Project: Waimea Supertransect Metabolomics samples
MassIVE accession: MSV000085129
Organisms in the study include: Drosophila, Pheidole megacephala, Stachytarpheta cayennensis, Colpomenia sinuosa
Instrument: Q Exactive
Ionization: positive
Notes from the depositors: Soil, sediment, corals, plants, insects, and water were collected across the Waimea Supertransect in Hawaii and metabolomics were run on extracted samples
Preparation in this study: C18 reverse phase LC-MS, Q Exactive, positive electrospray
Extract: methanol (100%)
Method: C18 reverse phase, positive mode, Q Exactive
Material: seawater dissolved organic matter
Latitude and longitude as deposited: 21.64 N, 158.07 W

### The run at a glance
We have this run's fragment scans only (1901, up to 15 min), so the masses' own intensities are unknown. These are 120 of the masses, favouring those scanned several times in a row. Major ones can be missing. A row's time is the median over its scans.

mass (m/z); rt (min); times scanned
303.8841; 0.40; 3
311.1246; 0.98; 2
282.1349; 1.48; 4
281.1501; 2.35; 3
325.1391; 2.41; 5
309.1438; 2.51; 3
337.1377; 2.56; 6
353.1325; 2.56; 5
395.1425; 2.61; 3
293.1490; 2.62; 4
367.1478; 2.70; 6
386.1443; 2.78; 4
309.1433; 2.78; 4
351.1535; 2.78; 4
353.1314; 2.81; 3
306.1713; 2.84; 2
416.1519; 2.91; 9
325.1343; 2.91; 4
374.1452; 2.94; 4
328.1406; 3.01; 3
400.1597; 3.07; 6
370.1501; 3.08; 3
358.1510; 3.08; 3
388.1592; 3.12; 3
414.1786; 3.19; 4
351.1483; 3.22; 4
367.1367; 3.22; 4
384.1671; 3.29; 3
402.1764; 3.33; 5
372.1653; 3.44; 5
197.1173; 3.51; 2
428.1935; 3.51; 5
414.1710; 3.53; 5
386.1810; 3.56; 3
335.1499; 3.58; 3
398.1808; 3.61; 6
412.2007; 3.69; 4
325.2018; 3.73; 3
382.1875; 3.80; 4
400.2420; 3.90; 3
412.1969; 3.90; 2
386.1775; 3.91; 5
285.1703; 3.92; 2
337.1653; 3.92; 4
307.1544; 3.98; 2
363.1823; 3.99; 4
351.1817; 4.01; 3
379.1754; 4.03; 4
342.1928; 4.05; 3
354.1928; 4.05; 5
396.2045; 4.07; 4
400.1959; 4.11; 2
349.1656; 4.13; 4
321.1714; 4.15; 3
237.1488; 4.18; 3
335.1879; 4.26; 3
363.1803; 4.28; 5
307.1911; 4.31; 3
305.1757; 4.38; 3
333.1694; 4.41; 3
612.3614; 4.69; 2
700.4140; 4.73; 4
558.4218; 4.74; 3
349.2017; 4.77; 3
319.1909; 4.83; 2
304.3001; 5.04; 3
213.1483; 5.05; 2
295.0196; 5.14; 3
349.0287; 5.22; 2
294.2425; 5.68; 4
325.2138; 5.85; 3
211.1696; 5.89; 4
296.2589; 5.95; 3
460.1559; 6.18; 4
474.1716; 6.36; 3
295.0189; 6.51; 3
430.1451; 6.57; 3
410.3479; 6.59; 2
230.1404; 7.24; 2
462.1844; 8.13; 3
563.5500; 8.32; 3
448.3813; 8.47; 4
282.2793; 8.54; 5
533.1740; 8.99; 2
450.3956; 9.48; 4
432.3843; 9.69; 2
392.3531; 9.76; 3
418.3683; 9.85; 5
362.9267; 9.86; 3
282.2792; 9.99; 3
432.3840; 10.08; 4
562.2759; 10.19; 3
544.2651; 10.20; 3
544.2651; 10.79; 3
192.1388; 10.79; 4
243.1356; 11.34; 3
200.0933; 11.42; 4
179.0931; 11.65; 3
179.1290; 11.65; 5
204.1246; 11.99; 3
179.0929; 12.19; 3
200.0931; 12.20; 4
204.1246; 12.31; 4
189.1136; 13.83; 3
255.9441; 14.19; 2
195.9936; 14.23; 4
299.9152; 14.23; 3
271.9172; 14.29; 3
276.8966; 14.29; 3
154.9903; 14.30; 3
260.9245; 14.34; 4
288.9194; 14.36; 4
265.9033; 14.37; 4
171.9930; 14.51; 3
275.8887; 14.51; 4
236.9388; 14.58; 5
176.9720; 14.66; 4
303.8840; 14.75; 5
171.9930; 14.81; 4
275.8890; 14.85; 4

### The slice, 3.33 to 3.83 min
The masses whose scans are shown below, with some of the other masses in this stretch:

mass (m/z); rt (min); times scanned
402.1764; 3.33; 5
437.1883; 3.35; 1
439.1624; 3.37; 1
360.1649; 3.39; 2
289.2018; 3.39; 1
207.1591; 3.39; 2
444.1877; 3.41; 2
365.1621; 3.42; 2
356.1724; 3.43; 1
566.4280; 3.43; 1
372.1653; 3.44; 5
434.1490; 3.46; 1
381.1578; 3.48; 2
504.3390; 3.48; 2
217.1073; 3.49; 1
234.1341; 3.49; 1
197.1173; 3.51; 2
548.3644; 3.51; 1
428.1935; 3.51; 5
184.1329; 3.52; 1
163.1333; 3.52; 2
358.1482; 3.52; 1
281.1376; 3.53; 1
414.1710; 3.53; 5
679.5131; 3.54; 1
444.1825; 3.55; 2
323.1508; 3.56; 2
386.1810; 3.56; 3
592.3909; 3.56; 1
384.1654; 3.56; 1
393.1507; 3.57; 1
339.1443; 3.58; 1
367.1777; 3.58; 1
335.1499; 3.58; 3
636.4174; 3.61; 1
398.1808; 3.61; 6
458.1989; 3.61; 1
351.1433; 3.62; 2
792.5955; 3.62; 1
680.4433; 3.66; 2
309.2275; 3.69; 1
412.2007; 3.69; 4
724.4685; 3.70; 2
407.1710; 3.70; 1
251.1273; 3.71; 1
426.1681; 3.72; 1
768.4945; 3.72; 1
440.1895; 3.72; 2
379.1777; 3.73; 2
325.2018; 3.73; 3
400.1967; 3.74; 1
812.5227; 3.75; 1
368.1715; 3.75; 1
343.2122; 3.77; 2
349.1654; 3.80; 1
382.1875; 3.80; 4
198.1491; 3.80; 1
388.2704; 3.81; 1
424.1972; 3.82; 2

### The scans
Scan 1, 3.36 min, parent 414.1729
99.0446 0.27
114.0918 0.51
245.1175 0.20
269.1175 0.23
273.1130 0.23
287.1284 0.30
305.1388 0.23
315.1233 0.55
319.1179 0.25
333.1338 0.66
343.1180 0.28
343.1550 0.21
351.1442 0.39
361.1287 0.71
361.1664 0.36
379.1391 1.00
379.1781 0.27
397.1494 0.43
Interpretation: Reads as metal adduct ion. (p = 0.71)

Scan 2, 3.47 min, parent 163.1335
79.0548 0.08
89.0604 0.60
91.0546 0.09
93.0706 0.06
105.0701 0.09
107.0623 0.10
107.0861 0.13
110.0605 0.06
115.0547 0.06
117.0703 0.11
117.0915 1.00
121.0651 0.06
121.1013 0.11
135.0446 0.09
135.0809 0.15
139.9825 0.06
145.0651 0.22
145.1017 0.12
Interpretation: C8H19O3+; most likely C8H18O3 as [M+H]+. No structure assigned. (p = 0.98).
Fragment ions:
79.0548 C6H7+
89.0604 C4H9O2+ (C4H10O lost)
93.0706 C7H9+
117.0915 C6H13O2+ (C2H6O lost)
Ranked candidates for C8H18O3 [M+H]+:
0.31 Diethylene glycol diethyl ether, CCOCCOCCOCC
0.12 2,2-diethoxy-1-methoxypropane, CCOC(C)(COC)OCC
0.05 1,1,2-triethoxyethane, CCOCC(OCC)OCC
0.03 1,1-diethoxy-3-methoxypropane, CCOC(CCOC)OCC
0.03 1,1-diethoxy-2-methoxypropane, CCOC(OCC)C(C)OC
0.46 not listed

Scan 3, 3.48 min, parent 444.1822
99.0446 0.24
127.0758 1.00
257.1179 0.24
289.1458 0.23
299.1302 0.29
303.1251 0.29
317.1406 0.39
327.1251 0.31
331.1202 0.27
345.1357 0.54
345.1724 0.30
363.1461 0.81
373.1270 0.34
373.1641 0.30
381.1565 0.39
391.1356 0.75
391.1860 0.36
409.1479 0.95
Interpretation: Low-mass fragments fit 127.0758 C7H11O2+, 99.0446 C5H7O2+.

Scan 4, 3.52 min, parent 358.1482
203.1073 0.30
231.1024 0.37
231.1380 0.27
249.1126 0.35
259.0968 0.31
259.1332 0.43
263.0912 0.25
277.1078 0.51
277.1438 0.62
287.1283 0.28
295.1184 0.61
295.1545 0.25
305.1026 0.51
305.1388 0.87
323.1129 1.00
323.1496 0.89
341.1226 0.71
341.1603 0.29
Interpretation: C16H24NO8+; most likely C16H20O8 as [M+NH4]+. No structure assigned. (p = 0.98).
Fragment ions:
203.1073 C13H15O2+
231.1024 C14H15O3+
231.1380 C15H19O2+
249.1126 C14H17O4+
259.0968 C15H15O4+
277.1078 C15H17O5+
295.1184 C15H19O6+ (CH5NO2 lost)
305.1026 C16H17O6+ (2 H2O + NH3 lost)
323.1129 C16H19O7+ (H2O + NH3 lost)

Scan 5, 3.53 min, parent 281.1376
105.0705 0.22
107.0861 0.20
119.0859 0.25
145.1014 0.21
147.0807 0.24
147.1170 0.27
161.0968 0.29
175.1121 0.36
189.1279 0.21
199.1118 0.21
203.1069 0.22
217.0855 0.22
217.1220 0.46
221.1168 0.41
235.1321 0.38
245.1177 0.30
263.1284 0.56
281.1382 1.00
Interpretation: C15H21O5+; most likely C15H20O5 as [M+H]+. No structure assigned. (p = 0.90).
Fragment ions:
105.0705 C8H9+
107.0861 C8H11+
119.0859 C9H11+
145.1014 C11H13+
147.0807 C10H11O+
147.1170 C11H15+
161.0968 C11H13O+
175.1121 C12H15O+
189.1279 C13H17O+ (C2H4O4 lost)
199.1118 C14H15O+
203.1069 C13H15O2+ (C2H6O3 lost)
245.1177 C15H17O3+ (2 H2O lost)
263.1284 C15H19O4+ (H2O lost)
281.1382 C15H21O5+ (precursor)

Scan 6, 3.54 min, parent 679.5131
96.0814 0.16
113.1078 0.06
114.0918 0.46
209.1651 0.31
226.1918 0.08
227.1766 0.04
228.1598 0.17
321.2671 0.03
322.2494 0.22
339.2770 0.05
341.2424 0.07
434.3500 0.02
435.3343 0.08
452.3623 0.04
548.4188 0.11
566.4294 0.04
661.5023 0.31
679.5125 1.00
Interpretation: Ion formula C36H67N6O6+; adduct and structure open. (p = 0.90).
Fragment ions:
96.0814 C6H10N+
113.1078 C6H13N2+
114.0918 C6H12NO+
209.1651 C12H21N2O+
226.1918 C12H24N3O+
227.1766 C12H23N2O2+
228.1598 C12H22NO3+
321.2671 C18H33N4O+
322.2494 C18H32N3O2+
339.2770 C18H35N4O2+
341.2424 C13H33N4O6+
435.3343 C24H43N4O3+
452.3623 C24H46N5O3+
548.4188 C30H54N5O4+
566.4294 C30H56N5O5+
661.5023 C36H65N6O5+ (H2O lost)
679.5125 C36H67N6O6+ (precursor)

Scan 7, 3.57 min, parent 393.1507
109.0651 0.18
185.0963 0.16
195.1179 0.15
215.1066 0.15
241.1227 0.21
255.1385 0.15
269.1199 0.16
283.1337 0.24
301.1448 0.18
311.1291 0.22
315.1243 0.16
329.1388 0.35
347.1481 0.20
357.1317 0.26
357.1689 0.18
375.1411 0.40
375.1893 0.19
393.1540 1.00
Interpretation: Likely calcium adduct ion: CaC15H31NO6S+. (p = 0.52)

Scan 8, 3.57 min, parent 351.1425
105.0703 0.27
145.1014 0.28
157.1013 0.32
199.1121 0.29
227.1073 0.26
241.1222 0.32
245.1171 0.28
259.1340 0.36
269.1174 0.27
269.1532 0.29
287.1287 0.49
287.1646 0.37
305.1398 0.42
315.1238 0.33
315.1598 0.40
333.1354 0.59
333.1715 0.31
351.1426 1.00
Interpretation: Ion formula C18H23O7+; adduct and structure open. May be an in-source fragment. (p = 0.96).
Fragment ions:
105.0703 C8H9+
145.1014 C11H13+
157.1013 C12H13+
199.1121 C14H15O+
227.1073 C15H15O2+
241.1222 C16H17O2+
245.1171 C15H17O3+
259.1340 C16H19O3+ (C2H4O4 lost)
269.1174 C17H17O3+
287.1287 C17H19O4+ (CH2O2 + H2O lost)
305.1398 C17H21O5+ (CH2O2 lost)
315.1238 C18H19O5+ (2 H2O lost)
333.1354 C18H21O6+ (H2O lost)
351.1426 C18H23O7+ (precursor)

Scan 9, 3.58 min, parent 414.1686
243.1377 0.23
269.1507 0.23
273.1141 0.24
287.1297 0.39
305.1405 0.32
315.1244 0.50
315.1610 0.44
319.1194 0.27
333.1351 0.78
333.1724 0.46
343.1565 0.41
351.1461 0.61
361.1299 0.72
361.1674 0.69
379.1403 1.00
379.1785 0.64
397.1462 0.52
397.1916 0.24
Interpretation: Reads as metal adduct ion. (p = 0.71)

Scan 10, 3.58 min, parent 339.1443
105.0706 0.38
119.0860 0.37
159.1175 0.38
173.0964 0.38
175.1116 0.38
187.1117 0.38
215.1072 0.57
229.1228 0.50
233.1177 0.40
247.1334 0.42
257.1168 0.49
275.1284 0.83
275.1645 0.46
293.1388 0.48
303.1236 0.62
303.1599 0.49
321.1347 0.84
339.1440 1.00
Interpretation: Ion formula C17H23O7+; adduct and structure open. (p = 1.00).
Fragment ions:
105.0706 C8H9+
119.0860 C9H11+
159.1175 C12H15+
173.0964 C12H13O+
175.1116 C12H15O+
187.1117 C13H15O+
215.1072 C14H15O2+
229.1228 C15H17O2+
233.1177 C14H17O3+
247.1334 C15H19O3+ (C2H4O4 lost)
275.1284 C16H19O4+ (CH2O2 + H2O lost)
293.1388 C16H21O5+ (CH2O2 lost)
303.1236 C17H19O5+ (2 H2O lost)
321.1347 C17H21O6+ (H2O lost)
339.1440 C17H23O7+ (precursor)

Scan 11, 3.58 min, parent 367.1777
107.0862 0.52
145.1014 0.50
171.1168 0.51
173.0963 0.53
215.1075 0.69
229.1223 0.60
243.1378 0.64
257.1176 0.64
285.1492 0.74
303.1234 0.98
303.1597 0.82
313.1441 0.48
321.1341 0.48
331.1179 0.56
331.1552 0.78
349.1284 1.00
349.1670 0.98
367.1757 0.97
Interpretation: Likely calcium adduct ion: CaC18H31O5+. (p = 0.52)

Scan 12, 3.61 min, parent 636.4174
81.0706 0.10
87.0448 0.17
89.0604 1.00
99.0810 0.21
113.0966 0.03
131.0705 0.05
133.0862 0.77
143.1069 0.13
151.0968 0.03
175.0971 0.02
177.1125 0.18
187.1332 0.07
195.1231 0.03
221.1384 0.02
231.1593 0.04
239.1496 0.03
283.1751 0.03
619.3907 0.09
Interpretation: C28H62NO14+; most likely C28H58O14 as [M+NH4]+. No structure assigned. (p = 0.99).
Fragment ions:
81.0706 C6H9+
87.0448 C4H7O2+
89.0604 C4H9O2+
99.0810 C6H11O+
131.0705 C6H11O3+
133.0862 C6H13O3+
143.1069 C8H15O2+
177.1125 C8H17O4+
187.1332 C10H19O3+
231.1593 C12H23O4+
619.3907 C28H59O14+ (NH3 lost)

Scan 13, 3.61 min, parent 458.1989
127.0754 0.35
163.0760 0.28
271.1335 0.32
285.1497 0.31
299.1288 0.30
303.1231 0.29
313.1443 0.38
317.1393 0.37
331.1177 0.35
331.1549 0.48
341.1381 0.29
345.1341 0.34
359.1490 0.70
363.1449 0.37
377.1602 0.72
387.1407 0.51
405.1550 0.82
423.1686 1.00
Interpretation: No annotation.

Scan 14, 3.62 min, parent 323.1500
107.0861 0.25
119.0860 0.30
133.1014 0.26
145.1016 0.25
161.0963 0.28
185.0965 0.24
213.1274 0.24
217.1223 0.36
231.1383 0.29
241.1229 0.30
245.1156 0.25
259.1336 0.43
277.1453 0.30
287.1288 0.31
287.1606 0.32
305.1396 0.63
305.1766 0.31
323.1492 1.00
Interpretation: Ion formula C17H23O6+; adduct and structure open. (p = 1.00).
Fragment ions:
107.0861 C8H11+
119.0860 C9H11+
133.1014 C10H13+
145.1016 C11H13+
161.0963 C11H13O+
185.0965 C13H13O+
213.1274 C15H17O+
217.1223 C14H17O2+
231.1383 C15H19O2+ (C2H4O4 lost)
241.1229 C16H17O2+
259.1336 C16H19O3+ (CH2O2 + H2O lost)
277.1453 C16H21O4+ (CH2O2 lost)
287.1288 C17H19O4+ (2 H2O lost)
305.1396 C17H21O5+ (H2O lost)
323.1492 C17H23O6+ (precursor)

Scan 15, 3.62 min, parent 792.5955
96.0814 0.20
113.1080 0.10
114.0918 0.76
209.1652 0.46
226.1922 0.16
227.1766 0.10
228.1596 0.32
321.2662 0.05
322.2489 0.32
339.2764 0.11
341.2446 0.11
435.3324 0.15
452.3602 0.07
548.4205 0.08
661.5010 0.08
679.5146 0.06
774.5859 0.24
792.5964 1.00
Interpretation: Losses from the precursor: H2O to 774.5859. Low-mass fragments fit 114.0918 C6H12NO+, 113.1080 C6H13N2+, 96.0814 C6H10N+.

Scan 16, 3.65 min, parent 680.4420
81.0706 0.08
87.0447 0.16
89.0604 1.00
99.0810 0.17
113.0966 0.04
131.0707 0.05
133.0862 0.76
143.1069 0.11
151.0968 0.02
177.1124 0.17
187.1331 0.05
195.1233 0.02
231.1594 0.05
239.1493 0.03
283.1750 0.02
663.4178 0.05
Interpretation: [M+NH4]+ of C30H62O15; a weak lead is OCCOCCOCCOCCOCCOCCOCCCCOCCOCCOCCOCCOCCOCCOCCO or something close to it. (p = 0.52).
Fragment ions:
81.0706 C6H9+
87.0447 C4H7O2+
89.0604 C4H9O2+
99.0810 C6H11O+
113.0966 C7H13O+
131.0707 C6H11O3+
133.0862 C6H13O3+
143.1069 C8H15O2+
177.1124 C8H17O4+
187.1331 C10H19O3+
231.1594 C12H23O4+
663.4178 C30H63O15+ (NH3 lost)

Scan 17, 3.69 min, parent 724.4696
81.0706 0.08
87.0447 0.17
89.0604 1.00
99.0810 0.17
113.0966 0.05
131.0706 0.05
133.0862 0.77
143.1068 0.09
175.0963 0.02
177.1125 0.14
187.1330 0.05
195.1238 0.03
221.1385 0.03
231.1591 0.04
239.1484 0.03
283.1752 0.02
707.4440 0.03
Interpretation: Best ion formula, uncertain: C32H70NO16+. (p = 0.59).
Fragment ions:
81.0706 C6H9+
87.0447 C4H7O2+
89.0604 C4H9O2+
99.0810 C6H11O+
113.0966 C7H13O+
131.0706 C6H11O3+
133.0862 C6H13O3+
143.1068 C8H15O2+
177.1125 C8H17O4+
187.1330 C10H19O3+
Ranked candidates for C32H66O16 [M+NH4]+:
0.11 OCCOCCOCCOCCOCCOCCOCCOCCCCOCCOCCOCCOCCOCCOCCOCCO (in silico)
0.04 CCOCCOCCOCCOCCOCCOCCOCCOCCOCCOCCOCCOCCOCCOCCOCCO
0.85 not listed

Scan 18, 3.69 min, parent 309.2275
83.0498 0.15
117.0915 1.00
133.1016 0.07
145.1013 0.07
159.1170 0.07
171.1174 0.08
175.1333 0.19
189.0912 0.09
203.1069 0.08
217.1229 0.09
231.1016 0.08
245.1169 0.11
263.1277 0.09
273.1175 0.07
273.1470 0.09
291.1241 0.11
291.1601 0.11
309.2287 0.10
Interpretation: C15H33O6+; most likely C15H32O6 as [M+H]+. No structure assigned. (p = 0.99).
Fragment ions:
83.0498 C5H7O+
117.0915 C6H13O2+
133.1016 C10H13+
145.1013 C11H13+
159.1170 C12H15+
175.1333 C9H19O3+
309.2287 C15H33O6+ (precursor)

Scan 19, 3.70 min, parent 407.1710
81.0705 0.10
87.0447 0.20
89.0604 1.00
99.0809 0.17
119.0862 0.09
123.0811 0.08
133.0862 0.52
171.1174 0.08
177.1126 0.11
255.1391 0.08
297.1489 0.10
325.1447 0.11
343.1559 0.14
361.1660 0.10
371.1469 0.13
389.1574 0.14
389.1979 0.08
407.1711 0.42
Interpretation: C21H27O8+; most likely C21H26O8 as [M+H]+. No structure assigned. (p = 0.93).
Fragment ions:
81.0705 C6H9+
87.0447 C4H7O2+
89.0604 C4H9O2+
99.0809 C6H11O+
119.0862 C9H11+
123.0811 C8H11O+
133.0862 C6H13O3+
171.1174 C13H15+
177.1126 C8H17O4+
255.1391 C17H19O2+
297.1489 C19H21O3+
325.1447 C20H21O4+
343.1559 C20H23O5+ (CH2O2 + H2O lost)
361.1660 C20H25O6+ (CH2O2 lost)
407.1711 C21H27O8+ (precursor)

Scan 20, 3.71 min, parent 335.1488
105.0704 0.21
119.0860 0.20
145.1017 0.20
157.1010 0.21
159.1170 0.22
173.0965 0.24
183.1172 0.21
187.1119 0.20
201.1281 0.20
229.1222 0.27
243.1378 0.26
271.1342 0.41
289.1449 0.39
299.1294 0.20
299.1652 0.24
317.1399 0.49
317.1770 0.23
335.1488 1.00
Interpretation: Ion formula C18H23O6+; adduct and structure open. (p = 1.00).
Fragment ions:
105.0704 C8H9+
119.0860 C9H11+
145.1017 C11H13+
157.1010 C12H13+
159.1170 C12H15+
173.0965 C12H13O+
183.1172 C14H15+
187.1119 C13H15O+
201.1281 C14H17O+
271.1342 C17H19O3+ (CH2O2 + H2O lost)
289.1449 C17H21O4+ (CH2O2 lost)
299.1294 C18H19O4+ (2 H2O lost)
317.1399 C18H21O5+ (H2O lost)
335.1488 C18H23O6+ (precursor)

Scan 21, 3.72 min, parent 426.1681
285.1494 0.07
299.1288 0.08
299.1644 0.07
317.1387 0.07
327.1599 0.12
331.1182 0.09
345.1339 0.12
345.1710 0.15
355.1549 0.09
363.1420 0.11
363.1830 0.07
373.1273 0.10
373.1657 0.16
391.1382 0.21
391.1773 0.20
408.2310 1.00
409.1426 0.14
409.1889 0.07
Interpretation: C21H29ClNO6+; most likely C21H25ClO6 as [M+NH4]+. No structure assigned. Much of the strong signal is not assigned to this ion.

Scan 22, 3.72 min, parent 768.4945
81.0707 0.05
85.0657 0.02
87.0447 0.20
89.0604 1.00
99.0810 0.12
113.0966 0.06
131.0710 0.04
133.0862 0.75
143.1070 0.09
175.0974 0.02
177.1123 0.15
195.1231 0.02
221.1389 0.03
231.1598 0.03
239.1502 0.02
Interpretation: C34H74NO17+; most likely C34H70O17 as [M+NH4]+. No structure assigned. (p = 0.92).
Fragment ions:
81.0707 C6H9+
87.0447 C4H7O2+
89.0604 C4H9O2+
99.0810 C6H11O+
113.0966 C7H13O+
131.0710 C6H11O3+
133.0862 C6H13O3+
143.1070 C8H15O2+
177.1123 C8H17O4+
Ranked candidates for C34H70O17 [M+NH4]+:
0.07 CCC(CO)(COCCOCCOCCOCCOCCOCCOCCO)COCCOCCOCCOCCOCCOCCOCCO (in silico)
0.04 CCC(COCCOCCOCCOCCO)(COCCOCCOCCOCCOCCO)COCCOCCOCCOCCOCCO (in silico)
0.89 not listed

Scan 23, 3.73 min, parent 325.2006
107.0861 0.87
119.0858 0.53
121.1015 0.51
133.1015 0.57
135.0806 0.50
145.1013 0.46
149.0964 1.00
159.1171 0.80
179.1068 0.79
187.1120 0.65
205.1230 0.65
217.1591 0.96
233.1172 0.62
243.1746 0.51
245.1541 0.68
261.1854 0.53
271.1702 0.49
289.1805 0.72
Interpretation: Ion formula C18H29O5+; adduct and structure open. (p = 1.00).
Fragment ions:
107.0861 C8H11+
119.0858 C9H11+
121.1015 C9H13+
133.1015 C10H13+
135.0806 C9H11O+
145.1013 C11H13+
149.0964 C10H13O+
159.1171 C12H15+
179.1068 C11H15O2+
205.1230 C13H17O2+
217.1591 C15H21O+
243.1746 C17H23O+
245.1541 C16H21O2+
261.1854 C17H25O2+ (CH2O2 + H2O lost)
271.1702 C18H23O2+ (3 H2O lost)
289.1805 C18H25O3+ (2 H2O lost)

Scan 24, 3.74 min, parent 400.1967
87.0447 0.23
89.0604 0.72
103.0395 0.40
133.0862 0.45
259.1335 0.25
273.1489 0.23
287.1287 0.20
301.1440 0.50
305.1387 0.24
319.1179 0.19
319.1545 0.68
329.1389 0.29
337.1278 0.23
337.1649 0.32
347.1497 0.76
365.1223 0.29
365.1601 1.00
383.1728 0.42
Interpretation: C19H30NO8+; most likely C19H26O8 as [M+NH4]+. No structure assigned. (p = 0.93).
Fragment ions:
87.0447 C4H7O2+
89.0604 C4H9O2+
103.0395 C4H7O3+
133.0862 C6H13O3+
259.1335 C16H19O3+
273.1489 C17H21O3+
287.1287 C17H19O4+
301.1440 C18H21O4+
305.1387 C17H21O5+
319.1179 C17H19O6+
319.1545 C18H23O5+
329.1389 C19H21O5+
337.1649 C18H25O6+ (CH5NO2 lost)
347.1497 C19H23O6+ (2 H2O + NH3 lost)
365.1601 C19H25O7+ (H2O + NH3 lost)
383.1728 C19H27O8+ (NH3 lost)

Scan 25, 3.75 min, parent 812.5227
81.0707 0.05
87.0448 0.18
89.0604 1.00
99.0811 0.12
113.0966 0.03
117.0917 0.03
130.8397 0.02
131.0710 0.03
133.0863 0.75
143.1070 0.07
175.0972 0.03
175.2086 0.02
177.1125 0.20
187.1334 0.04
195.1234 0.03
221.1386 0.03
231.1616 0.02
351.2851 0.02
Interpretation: C36H78NO18+; most likely C36H74O18 as [M+NH4]+. No structure assigned. (p = 0.91).
Fragment ions:
81.0707 C6H9+
87.0448 C4H7O2+
89.0604 C4H9O2+
99.0811 C6H11O+
133.0863 C6H13O3+
143.1070 C8H15O2+
177.1125 C8H17O4+

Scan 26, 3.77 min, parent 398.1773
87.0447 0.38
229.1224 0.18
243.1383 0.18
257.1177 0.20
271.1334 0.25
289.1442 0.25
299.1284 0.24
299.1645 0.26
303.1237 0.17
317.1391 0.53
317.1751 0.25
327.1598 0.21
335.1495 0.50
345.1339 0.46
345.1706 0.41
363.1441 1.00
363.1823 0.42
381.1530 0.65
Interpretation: Losses from the precursor: NH3 to 381.1530. Low-mass fragments fit 87.0447 C4H7O2+.

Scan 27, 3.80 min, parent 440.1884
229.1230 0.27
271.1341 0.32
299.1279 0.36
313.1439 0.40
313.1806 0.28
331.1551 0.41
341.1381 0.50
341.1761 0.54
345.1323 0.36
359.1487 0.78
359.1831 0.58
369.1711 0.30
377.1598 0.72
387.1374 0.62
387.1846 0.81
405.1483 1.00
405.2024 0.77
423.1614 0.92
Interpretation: Unknown.

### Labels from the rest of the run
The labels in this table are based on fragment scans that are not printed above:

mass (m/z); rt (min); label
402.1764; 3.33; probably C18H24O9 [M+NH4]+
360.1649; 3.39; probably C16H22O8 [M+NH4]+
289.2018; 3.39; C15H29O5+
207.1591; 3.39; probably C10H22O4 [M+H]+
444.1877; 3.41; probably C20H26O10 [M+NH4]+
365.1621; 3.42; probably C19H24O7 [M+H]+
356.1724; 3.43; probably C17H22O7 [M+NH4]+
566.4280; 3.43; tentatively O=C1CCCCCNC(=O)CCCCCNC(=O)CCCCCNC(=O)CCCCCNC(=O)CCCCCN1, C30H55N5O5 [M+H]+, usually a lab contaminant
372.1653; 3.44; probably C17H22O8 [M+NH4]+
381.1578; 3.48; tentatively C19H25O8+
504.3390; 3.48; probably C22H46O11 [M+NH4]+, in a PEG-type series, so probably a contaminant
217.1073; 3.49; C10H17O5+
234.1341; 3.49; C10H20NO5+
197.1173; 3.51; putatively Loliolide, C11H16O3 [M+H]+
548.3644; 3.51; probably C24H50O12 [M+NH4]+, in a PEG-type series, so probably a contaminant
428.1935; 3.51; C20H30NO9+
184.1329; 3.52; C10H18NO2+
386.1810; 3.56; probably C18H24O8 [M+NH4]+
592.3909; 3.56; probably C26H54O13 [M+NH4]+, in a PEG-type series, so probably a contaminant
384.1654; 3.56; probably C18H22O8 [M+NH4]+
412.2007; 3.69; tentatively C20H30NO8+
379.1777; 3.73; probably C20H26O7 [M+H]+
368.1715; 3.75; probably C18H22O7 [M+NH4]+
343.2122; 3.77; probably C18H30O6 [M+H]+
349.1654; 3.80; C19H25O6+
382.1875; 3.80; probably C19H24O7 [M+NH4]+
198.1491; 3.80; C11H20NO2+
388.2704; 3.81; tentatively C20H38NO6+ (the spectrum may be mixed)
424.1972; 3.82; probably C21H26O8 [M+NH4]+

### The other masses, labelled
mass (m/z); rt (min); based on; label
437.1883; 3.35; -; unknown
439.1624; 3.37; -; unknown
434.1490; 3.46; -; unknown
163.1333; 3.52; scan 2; probably C8H18O3 [M+H]+
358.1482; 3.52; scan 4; probably C16H20O8 [M+NH4]+
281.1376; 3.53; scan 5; probably C15H20O5 [M+H]+
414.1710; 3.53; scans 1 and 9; probably a metal adduct ion
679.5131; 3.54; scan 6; C36H67N6O6+
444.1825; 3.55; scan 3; unknown
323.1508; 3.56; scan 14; C17H23O6+
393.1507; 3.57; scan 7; probably a calcium adduct ion
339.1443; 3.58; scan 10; C17H23O7+
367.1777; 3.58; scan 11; probably a calcium adduct ion
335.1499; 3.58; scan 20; C18H23O6+
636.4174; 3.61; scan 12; probably C28H58O14 [M+NH4]+, in a PEG-type series, so probably a contaminant
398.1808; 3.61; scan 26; unknown
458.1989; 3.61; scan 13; unknown
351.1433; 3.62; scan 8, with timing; probably [M+H-H2O]+ of the molecule that gives 386.1810 (C18H24O8)
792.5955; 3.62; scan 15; unknown
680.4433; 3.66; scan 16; tentatively OCCOCCOCCOCCOCCOCCOCCCCOCCOCCOCCOCCOCCOCCOCCO or an isomer, C30H62O15 [M+NH4]+, usually a lab contaminant
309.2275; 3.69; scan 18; probably C15H32O6 [M+H]+
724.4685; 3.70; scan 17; tentatively C32H70NO16+, in a PEG-type series, so probably a contaminant
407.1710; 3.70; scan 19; probably C21H26O8 [M+H]+
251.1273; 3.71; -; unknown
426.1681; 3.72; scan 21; probably C21H25ClO6 [M+NH4]+ (the spectrum may be mixed)
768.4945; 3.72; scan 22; probably C34H70O17 [M+NH4]+, in a PEG-type series, so probably a contaminant
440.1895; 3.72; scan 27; unknown
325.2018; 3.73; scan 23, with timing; probably [M+H-H2O]+ of the molecule that gives 343.2122 (C18H30O6)
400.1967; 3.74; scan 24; probably C19H26O8 [M+NH4]+
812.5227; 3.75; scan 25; probably C36H74O18 [M+NH4]+, in a PEG-type series, so probably a contaminant

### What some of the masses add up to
- At 3.56 min, 2 masses probably come from one molecule, C18H24O8: 386.1810 [M+NH4]+ and 351.1433 [M+H-H2O]+.
- At 3.77 min, 2 masses probably come from one molecule, C18H30O6: 343.2122 [M+H]+ and 325.2018 [M+H-H2O]+.